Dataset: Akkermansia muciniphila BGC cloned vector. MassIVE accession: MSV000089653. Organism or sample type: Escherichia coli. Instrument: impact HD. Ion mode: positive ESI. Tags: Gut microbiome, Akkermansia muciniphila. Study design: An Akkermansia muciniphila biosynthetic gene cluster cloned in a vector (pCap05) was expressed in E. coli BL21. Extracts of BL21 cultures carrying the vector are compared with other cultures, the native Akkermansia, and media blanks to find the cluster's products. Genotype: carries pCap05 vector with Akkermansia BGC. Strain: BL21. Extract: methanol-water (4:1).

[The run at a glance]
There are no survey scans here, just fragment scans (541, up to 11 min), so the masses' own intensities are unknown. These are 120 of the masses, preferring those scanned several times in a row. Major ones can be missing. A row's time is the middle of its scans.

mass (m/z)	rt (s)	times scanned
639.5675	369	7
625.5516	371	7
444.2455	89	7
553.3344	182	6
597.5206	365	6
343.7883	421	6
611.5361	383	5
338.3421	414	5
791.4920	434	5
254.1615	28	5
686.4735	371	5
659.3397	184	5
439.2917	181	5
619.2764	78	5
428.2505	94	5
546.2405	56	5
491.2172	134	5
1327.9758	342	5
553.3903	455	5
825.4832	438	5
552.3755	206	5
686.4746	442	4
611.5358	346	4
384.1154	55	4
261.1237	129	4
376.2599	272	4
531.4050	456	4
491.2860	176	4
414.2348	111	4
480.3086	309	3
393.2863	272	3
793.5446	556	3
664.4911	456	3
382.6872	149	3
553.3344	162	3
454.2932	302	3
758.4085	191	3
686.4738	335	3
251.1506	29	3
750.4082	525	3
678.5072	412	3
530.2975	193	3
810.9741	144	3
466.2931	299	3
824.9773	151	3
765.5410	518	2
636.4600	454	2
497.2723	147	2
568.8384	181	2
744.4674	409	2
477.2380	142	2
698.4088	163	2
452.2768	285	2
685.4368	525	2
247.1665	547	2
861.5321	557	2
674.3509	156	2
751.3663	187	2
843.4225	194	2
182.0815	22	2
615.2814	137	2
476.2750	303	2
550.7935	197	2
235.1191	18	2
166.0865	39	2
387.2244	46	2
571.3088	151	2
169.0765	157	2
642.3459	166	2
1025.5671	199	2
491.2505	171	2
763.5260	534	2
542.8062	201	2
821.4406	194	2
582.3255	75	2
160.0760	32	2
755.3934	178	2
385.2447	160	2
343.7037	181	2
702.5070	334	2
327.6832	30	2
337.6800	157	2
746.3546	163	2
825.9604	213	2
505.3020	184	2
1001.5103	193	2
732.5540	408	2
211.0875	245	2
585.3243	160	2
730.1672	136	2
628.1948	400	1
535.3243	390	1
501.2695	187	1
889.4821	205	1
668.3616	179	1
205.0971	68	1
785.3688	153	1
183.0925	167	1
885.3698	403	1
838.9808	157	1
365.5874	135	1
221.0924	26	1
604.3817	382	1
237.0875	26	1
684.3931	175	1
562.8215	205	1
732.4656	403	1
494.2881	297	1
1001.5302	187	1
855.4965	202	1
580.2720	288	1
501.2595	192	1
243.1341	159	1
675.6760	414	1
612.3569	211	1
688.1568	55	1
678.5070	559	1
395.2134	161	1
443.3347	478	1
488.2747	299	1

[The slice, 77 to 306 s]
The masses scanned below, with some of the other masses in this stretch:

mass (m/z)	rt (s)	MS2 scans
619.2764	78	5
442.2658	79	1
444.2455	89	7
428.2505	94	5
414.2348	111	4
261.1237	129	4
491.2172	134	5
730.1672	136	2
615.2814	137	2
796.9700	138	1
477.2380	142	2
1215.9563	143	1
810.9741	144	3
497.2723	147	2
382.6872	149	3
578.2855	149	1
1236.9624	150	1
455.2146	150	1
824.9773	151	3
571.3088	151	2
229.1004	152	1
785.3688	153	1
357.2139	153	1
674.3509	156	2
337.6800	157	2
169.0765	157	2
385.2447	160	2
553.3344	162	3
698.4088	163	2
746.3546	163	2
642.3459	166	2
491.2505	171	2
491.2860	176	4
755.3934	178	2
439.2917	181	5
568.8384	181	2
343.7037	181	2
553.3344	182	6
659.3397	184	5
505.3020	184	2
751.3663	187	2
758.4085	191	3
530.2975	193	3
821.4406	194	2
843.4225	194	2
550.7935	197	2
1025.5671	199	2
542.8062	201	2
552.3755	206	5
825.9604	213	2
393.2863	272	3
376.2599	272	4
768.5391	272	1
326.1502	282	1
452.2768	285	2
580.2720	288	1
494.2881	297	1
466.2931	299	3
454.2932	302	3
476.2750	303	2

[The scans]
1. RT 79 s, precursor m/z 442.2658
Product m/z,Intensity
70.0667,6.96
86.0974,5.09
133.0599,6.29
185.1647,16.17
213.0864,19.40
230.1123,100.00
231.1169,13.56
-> C20H36N5O6+; most likely C20H35N5O6 as [M+H]+. No structure assigned.

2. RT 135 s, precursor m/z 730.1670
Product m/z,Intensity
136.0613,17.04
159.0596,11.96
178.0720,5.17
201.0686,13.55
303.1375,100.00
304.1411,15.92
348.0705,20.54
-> [M+H]+ of C23H37N7O14P2S, probably 3'-dephospho-acetyl-coenzyme A, CC(=O)SCCNC(=O)CCNC(=O)C(O)C(C)(C)COP(=O)(O)OP(=O)(O)OCC1OC(n2cnc3c(N)ncnc32)C(O)C1O. Class: Fatty Acyls.
Fragment ions:
- m/z 159.0596 C6H11N2OS+
Structure candidates for C23H37N7O14P2S [M+H]+, most likely first:
- 3'-dephospho-acetyl-coenzyme A, CC(=O)SCCNC(=O)CCNC(=O)C(O)C(C)(C)COP(=O)(O)OP(=O)(O)OCC1OC(n2cnc3c(N)ncnc32)C(O)C1O (0.72)
- other (0.28)

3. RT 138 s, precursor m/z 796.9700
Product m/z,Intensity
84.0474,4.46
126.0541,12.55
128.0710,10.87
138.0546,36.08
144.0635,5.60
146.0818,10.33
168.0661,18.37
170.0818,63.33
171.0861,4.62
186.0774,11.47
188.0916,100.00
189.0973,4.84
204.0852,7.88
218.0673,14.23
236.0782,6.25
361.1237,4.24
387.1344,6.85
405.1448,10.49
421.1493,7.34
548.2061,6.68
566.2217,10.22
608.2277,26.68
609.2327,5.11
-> Fragments with one fitting formula: 170.0818 C8H12NO3+, 168.0661 C8H10NO3+, 146.0818 C6H12NO3+, 128.0710 C6H10NO2+.

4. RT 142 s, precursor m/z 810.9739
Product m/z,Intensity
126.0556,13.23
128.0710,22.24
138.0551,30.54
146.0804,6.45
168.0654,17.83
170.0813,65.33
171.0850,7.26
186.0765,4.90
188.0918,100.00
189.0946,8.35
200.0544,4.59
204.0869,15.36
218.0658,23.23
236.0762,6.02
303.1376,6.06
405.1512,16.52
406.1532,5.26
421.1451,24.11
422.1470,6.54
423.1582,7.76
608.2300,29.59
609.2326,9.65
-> Fragments with one fitting formula: 170.0813 C8H12NO3+, 138.0551 C7H8NO2+, 128.0710 C6H10NO2+, 126.0556 C6H8NO2+.

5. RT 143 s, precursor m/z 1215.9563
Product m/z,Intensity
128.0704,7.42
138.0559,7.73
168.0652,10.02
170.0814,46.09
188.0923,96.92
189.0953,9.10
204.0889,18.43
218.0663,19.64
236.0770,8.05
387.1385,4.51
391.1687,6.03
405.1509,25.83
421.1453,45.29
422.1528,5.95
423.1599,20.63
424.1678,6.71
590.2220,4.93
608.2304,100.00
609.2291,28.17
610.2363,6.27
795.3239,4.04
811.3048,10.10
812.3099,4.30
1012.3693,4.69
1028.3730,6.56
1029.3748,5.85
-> Fragments with one fitting formula: 170.0814 C8H12NO3+, 138.0559 C7H8NO2+.

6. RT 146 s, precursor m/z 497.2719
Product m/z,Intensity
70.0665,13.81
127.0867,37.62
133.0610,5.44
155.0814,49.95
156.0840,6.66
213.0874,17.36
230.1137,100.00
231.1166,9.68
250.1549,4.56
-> Tentatively CCC(C)C(NC(=O)C1CCCN1C(=O)CN)C(=O)N1CCCC1C(=O)NC(CC(N)=O)C(=O)O or a related isomer (C22H36N6O7, [M+H]+). Class: Polypeptides.
Fragment ions:
- m/z 127.0867 C6H11N2O+
- m/z 133.0610 C4H9N2O3+
- m/z 155.0814 C7H11N2O2+
- m/z 213.0874 C9H13N2O4+
- m/z 230.1137 C9H16N3O4+
- m/z 250.1549 C13H20N3O2+

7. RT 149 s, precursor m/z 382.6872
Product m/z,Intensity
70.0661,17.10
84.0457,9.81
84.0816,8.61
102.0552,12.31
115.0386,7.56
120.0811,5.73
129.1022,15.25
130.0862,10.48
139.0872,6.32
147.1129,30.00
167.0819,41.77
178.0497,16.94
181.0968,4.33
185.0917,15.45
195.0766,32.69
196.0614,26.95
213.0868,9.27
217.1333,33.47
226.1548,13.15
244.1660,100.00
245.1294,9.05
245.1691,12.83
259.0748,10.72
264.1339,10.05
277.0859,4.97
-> Fragments with one fitting formula: 167.0819 C8H11N2O2+, 147.1129 C6H15N2O2+, 139.0872 C7H11N2O+, 130.0862 C6H12NO2+, 129.1022 C6H13N2O+, 120.0811 C8H10N+, 102.0552 C4H8NO2+, 84.0816 C5H10N+.

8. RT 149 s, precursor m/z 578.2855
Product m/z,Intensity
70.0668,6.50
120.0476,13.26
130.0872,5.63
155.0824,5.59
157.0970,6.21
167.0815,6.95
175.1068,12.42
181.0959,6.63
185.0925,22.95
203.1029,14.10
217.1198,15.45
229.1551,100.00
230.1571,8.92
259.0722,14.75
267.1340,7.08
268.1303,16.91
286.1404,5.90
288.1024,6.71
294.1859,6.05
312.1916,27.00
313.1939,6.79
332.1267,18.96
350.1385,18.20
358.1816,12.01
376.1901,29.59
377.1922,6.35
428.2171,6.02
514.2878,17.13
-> C24H44N5O9S+; most likely C24H43N5O9S as [M+H]+. No structure assigned.
Fragment ions:
- m/z 120.0476 C4H10NOS+
- m/z 130.0872 C6H12NO2+
- m/z 155.0824 C7H11N2O2+
- m/z 157.0970 C7H13N2O2+
- m/z 167.0815 C8H11N2O2+
- m/z 185.0925 C8H13N2O3+
- m/z 203.1029 C8H15N2O4+
- m/z 217.1198 C9H17N2O4+
- m/z 229.1551 C11H21N2O3+
- m/z 267.1340 C13H19N2O4+
- m/z 268.1303 C12H18N3O4+
- m/z 286.1404 C12H20N3O5+
- m/z 350.1385 C13H24N3O6S+
- m/z 376.1901 C16H30N3O5S+
- m/z 428.2171 C15H34N5O7S+
- m/z 514.2878 C23H40N5O8+

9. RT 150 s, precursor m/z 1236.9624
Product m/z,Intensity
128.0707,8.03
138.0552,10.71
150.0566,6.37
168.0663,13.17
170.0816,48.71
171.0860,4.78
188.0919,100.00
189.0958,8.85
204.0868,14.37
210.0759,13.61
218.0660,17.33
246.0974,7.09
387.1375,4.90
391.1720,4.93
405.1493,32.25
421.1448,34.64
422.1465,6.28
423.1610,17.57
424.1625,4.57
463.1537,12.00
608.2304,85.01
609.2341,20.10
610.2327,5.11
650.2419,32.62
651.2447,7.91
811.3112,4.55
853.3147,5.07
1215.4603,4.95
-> Fragments with one fitting formula: 170.0816 C8H12NO3+, 168.0663 C8H10NO3+, 138.0552 C7H8NO2+, 128.0707 C6H10NO2+.

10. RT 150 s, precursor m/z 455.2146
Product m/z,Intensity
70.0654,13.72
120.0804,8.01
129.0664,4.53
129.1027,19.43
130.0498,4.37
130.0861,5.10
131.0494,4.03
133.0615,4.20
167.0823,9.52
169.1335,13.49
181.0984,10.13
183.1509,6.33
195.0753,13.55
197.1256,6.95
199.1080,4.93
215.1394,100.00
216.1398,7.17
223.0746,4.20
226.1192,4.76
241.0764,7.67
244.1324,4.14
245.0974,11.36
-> Best ion formula, uncertain: C20H31N4O8+.
Fragment ions:
- m/z 70.0654 C4H8N+
- m/z 120.0804 C8H10N+
- m/z 129.0664 C5H9N2O2+
- m/z 129.1027 C6H13N2O+
- m/z 130.0498 C5H8NO3+
- m/z 130.0861 C6H12NO2+
- m/z 131.0494 C9H7O+
- m/z 133.0615 C4H9N2O3+
- m/z 167.0823 C8H11N2O2+
- m/z 169.1335 C9H17N2O+
- m/z 181.0984 C9H13N2O2+
- m/z 197.1256 C5H17N4O4+
- m/z 199.1080 C9H15N2O3+
- m/z 215.1394 C10H19N2O3+
- m/z 226.1192 C10H16N3O3+
- m/z 241.0764 C17H9N2+
- m/z 245.0974 C18H13O+
Structure candidates for C20H32N4O9 [M+H-H2O]+, most likely first:
- CC(C)C(NC(=O)C1CCCN1C(=O)C(CCC(=O)O)NC(=O)C(N)CCC(=O)O)C(=O)O (in silico) (0.19)
- other (0.81)

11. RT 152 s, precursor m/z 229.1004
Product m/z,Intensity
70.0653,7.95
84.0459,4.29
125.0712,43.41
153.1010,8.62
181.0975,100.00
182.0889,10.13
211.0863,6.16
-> Tentatively cyclo(methionylpropyl), CSCCC1NC(=O)C2CCCN2C1=O or a related isomer (C10H16N2O2S, [M+H]+).
Fragment ions:
- m/z 70.0653 C4H8N+
- m/z 125.0712 C6H9N2O+
- m/z 181.0975 C9H13N2O2+

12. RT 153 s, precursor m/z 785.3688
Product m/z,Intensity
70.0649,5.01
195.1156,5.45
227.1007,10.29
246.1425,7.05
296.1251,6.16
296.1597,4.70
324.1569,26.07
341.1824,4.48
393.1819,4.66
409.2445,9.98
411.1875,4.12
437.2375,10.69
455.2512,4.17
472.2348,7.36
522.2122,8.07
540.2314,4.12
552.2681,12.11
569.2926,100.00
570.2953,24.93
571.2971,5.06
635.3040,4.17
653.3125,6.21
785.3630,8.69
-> Best ion formula, uncertain: C33H53N8O14+.
Fragment ions:
- m/z 70.0649 C4H8N+
- m/z 437.2375 C16H33N6O8+
- m/z 472.2348 C26H34NO7+
- m/z 653.3125 C24H45N8O13+
- m/z 785.3630 precursor

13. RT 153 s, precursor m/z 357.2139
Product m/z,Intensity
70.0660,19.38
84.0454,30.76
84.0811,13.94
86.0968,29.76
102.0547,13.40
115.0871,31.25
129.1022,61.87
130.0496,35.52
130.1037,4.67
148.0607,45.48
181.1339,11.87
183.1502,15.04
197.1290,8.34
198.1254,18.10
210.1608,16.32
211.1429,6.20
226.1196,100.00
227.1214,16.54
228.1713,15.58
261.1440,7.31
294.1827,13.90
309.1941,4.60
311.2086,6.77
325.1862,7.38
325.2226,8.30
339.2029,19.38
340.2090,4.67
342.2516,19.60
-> C16H29N4O5+; most likely C16H28N4O5 as [M+H]+. No structure assigned.
Fragment ions:
- m/z 70.0660 C4H8N+
- m/z 84.0454 C4H6NO+
- m/z 84.0811 C5H10N+
- m/z 86.0968 C5H12N+
- m/z 102.0547 C4H8NO2+
- m/z 115.0871 C5H11N2O+
- m/z 129.1022 C6H13N2O+
- m/z 130.0496 C5H8NO3+
- m/z 148.0607 C5H10NO4+
- m/z 181.1339 C10H17N2O+
- m/z 183.1502 C10H19N2O+
- m/z 197.1290 C10H17N2O2+
- m/z 210.1608 C11H20N3O+
- m/z 226.1196 C10H16N3O3+
- m/z 228.1713 C11H22N3O2+
- m/z 294.1827 C15H24N3O3+
- m/z 311.2086 C15H27N4O3+
- m/z 339.2029 C16H27N4O4+
Structure candidates for C16H28N4O5 [M+H]+, most likely first:
- Pro-Gln-Ile, CCC(C)C(NC(=O)C(CCC(N)=O)NC(=O)C1CCCN1)C(=O)O (0.16)
- other (0.84)

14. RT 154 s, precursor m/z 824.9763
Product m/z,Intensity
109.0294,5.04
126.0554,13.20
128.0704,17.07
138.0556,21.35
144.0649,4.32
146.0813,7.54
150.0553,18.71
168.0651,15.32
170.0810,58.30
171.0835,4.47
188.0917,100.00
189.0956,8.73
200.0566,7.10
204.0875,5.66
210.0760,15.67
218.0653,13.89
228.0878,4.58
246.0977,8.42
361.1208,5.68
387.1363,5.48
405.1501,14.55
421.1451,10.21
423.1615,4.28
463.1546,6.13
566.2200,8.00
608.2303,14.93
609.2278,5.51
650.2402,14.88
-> Fragments with one fitting formula: 146.0813 C6H12NO3+, 138.0556 C7H8NO2+, 126.0554 C6H8NO2+.

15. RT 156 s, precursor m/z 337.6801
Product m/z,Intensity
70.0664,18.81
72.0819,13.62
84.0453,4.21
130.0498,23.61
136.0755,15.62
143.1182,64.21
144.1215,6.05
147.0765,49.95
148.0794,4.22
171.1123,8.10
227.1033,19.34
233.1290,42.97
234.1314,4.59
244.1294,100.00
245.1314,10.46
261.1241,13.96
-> Fragments with one fitting formula: 130.0498 C5H8NO3+.

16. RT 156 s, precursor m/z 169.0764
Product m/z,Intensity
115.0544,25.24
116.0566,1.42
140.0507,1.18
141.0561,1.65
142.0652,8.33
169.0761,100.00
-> Tentatively Norharman, c1ccc2c(c1)[nH]c1cnccc12 (C11H8N2, [M+H]+). Class: Indoles and derivatives.
Fragment ions:
- m/z 115.0544 C9H7+
- m/z 140.0507 C10H6N+
- m/z 142.0652 C10H8N+
- m/z 169.0761 precursor
Structure candidates for C11H8N2 [M+H]+, most likely first:
- Norharman, c1ccc2c(c1)[nH]c1cnccc12 (0.58)
- 5-Carboline, c1ccc2c(c1)[nH]c1ccncc12 (0.05)
- other (0.37)

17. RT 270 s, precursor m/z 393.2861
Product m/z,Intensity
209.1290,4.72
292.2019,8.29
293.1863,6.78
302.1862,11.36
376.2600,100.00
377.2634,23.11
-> Tentatively CC(C)(C)C(=O)Nc1cc(NC(=O)C(C)(C)C)cc(NC(=O)C(C)(C)C)c1 (C21H33N3O3, [M+NH4]+). Class: Benzene and substituted derivatives.
Fragment ions:
- m/z 209.1290 C11H17N2O2+
- m/z 292.2019 C16H26N3O2+
- m/z 293.1863 C16H25N2O3+
- m/z 376.2600 C21H34N3O3+
Structure candidates for C21H33N3O3 [M+NH4]+, most likely first:
- CC(C)(C)C(=O)Nc1cc(NC(=O)C(C)(C)C)cc(NC(=O)C(C)(C)C)c1 (0.67)
- N-[3,5-bis(2-methylbutanoylamino)phenyl]-2-methylbutanamide, CCC(C)C(=O)Nc1cc(NC(=O)C(C)CC)cc(NC(=O)C(C)CC)c1 (0.05)
- other (0.28)

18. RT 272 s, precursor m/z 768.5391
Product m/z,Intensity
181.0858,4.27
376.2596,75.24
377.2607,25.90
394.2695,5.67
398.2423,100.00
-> Elutes with scan 17, and the two masses fit one molecule, C21H33N3O3, as [M+NH4]+ there and [2M+NH4]+ here. Tentatively CC(C)(C)C(=O)Nc1cc(NC(=O)C(C)(C)C)cc(NC(=O)C(C)(C)C)c1 (C21H33N3O3, [2M+NH4]+). Class: Benzene and substituted derivatives. Another ion of the same compound would help confirm this.
Fragment ions:
- m/z 181.0858 C10H13O3+
- m/z 376.2596 C21H34N3O3+

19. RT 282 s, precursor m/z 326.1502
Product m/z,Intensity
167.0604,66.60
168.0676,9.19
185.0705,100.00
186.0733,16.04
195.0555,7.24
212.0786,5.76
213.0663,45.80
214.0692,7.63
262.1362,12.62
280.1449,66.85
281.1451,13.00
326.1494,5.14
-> Tentatively CC(C)CC(NC(=O)c1cc2c(cn1)[nH]c1ccccc12)C(=O)O or a related isomer (C18H19N3O3, [M+H]+). Class: Carboxylic acids and derivatives.
Fragment ions:
- m/z 167.0604 C11H7N2+
- m/z 185.0705 C11H9N2O+
- m/z 195.0555 C12H7N2O+
- m/z 213.0663 C12H9N2O2+
- m/z 280.1449 C17H18N3O+
- m/z 326.1494 precursor

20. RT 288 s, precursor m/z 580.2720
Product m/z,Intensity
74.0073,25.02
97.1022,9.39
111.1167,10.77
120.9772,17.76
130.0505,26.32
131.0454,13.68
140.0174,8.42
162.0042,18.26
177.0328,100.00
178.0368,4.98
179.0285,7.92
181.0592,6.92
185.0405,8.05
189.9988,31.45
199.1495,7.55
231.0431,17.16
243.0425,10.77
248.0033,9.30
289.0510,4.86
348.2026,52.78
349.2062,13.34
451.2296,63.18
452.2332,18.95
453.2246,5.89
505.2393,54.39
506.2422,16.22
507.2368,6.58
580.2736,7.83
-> C25H46N3O8S2+; most likely C25H45N3O8S2 as [M+H]+. No structure assigned. Class: Carboxylic acids and derivatives.
Fragment ions:
- m/z 97.1022 C7H13+
- m/z 111.1167 C8H15+
- m/z 130.0505 C5H8NO3+
- m/z 131.0454 C4H7N2O3+
- m/z 140.0174 C6H6NOS+
- m/z 177.0328 C5H9N2O3S+
- m/z 179.0285 C8H7N2OS+
- m/z 185.0405 C3H9N2O7+
- m/z 199.1495 C15H19+
- m/z 451.2296 C20H39N2O5S2+
- m/z 453.2246 C23H37N2O3S2+
- m/z 580.2736 precursor

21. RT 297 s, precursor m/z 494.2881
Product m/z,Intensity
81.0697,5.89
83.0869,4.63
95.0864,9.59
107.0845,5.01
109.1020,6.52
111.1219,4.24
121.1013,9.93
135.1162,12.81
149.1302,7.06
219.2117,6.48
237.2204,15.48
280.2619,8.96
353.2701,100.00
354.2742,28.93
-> Mass differences fit C2H8NO4P to 353.2701. Fragments with one fitting formula: 121.1013 C9H13+, 109.1020 C8H13+, 81.0697 C6H9+.

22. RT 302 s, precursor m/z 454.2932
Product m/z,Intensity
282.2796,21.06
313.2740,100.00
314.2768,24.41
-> Level 3: LPE 16:0 | C21H44NO7P | [M+H]+.
Fragment ions:
- m/z 282.2796 C18H36NO+
- m/z 313.2740 C19H37O3+

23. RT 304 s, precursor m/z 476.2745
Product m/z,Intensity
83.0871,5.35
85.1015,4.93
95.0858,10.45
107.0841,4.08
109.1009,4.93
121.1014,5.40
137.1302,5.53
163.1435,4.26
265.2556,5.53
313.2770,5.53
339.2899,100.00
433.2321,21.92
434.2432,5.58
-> Appears at about the same time as scan 22, and together they fit one molecule, C21H44NO7P, as [M+H]+ there and [M+Na]+ here. That would make the ion C21H44NNaO7P+.

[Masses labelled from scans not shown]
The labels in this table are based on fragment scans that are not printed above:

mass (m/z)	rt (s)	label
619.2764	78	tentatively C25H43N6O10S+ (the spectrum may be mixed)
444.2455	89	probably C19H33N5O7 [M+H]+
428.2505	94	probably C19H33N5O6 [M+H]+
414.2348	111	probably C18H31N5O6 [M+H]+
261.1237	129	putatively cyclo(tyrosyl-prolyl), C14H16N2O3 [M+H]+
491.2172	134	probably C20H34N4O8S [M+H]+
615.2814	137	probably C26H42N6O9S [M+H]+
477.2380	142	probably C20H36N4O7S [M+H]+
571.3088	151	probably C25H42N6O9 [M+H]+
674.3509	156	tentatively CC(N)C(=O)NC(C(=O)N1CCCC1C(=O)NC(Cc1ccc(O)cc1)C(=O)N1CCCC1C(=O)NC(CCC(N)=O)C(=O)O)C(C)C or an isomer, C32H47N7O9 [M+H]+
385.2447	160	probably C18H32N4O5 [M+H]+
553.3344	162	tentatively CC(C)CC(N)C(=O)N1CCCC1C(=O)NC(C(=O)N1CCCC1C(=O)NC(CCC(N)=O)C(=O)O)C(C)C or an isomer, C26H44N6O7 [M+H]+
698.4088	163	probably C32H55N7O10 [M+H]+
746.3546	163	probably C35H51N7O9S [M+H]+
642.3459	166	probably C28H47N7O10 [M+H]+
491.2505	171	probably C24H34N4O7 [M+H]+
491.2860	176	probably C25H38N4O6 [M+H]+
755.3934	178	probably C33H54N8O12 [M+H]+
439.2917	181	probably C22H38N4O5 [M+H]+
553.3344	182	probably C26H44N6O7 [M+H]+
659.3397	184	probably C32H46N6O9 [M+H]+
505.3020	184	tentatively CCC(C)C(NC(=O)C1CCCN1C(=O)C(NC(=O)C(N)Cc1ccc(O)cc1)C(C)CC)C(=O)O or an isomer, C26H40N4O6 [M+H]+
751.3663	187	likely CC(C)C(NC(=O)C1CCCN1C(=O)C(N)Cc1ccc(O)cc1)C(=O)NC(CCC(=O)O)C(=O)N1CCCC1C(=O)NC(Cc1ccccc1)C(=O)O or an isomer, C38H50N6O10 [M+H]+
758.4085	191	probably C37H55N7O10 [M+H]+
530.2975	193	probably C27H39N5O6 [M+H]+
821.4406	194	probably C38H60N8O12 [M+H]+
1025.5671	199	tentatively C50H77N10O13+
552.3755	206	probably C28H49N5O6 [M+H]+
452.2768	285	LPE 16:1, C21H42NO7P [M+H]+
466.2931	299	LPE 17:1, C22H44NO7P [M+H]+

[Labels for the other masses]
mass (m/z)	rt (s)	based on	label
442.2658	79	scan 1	probably C20H35N5O6 [M+H]+
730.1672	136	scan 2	likely 3'-dephospho-acetyl-coenzyme A, C23H37N7O14P2S [M+H]+
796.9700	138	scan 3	unknown
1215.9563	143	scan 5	unknown
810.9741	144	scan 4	unknown
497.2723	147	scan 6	tentatively CCC(C)C(NC(=O)C1CCCN1C(=O)CN)C(=O)N1CCCC1C(=O)NC(CC(N)=O)C(=O)O or an isomer, C22H36N6O7 [M+H]+
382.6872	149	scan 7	unknown
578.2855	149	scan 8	probably C24H43N5O9S [M+H]+
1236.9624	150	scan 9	unknown
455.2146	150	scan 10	tentatively C20H31N4O8+
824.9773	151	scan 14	unknown
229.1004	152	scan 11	tentatively cyclo(methionylpropyl) or an isomer, C10H16N2O2S [M+H]+
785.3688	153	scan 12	tentatively C33H53N8O14+
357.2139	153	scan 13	probably C16H28N4O5 [M+H]+
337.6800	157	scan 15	unknown
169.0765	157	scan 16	tentatively Norharman, C11H8N2 [M+H]+
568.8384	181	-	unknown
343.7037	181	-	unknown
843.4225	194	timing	probably [M+Na]+ of the molecule that gives 821.4406 (C38H60N8O12)
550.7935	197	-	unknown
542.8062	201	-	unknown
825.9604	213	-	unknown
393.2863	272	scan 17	tentatively CC(C)(C)C(=O)Nc1cc(NC(=O)C(C)(C)C)cc(NC(=O)C(C)(C)C)c1, C21H33N3O3 [M+NH4]+, usually a lab contaminant
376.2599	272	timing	probably [M+H]+ of the molecule that gives 393.2863 (C21H33N3O3), usually a lab contaminant
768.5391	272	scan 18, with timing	probably [2M+NH4]+ of the molecule that gives 393.2863 (C21H33N3O3), usually a lab contaminant
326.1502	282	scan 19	tentatively CC(C)CC(NC(=O)c1cc2c(cn1)[nH]c1ccccc12)C(=O)O or an isomer, C18H19N3O3 [M+H]+
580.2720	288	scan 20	probably C25H45N3O8S2 [M+H]+
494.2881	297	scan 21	unknown
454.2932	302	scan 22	LPE 16:0, C21H44NO7P [M+H]+
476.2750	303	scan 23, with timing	probably [M+Na]+ of the molecule that gives 454.2932 (LPE 16:0)

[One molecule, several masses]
- At 194 s, 2 masses probably come from one molecule, C38H60N8O12: 821.4406 [M+H]+ and 843.4225 [M+Na]+.
- At 272 s, 3 masses probably come from one molecule, tentatively CC(C)(C)C(=O)Nc1cc(NC(=O)C(C)(C)C)cc(NC(=O)C(C)(C)C)c1 (C21H33N3O3), usually a lab contaminant: 393.2863 [M+NH4]+, 376.2599 [M+H]+ and 768.5391 [2M+NH4]+.
- At 302 s, 2 masses probably come from one molecule, LPE 16:0 (C21H44NO7P): 454.2932 [M+H]+ and 476.2750 [M+Na]+.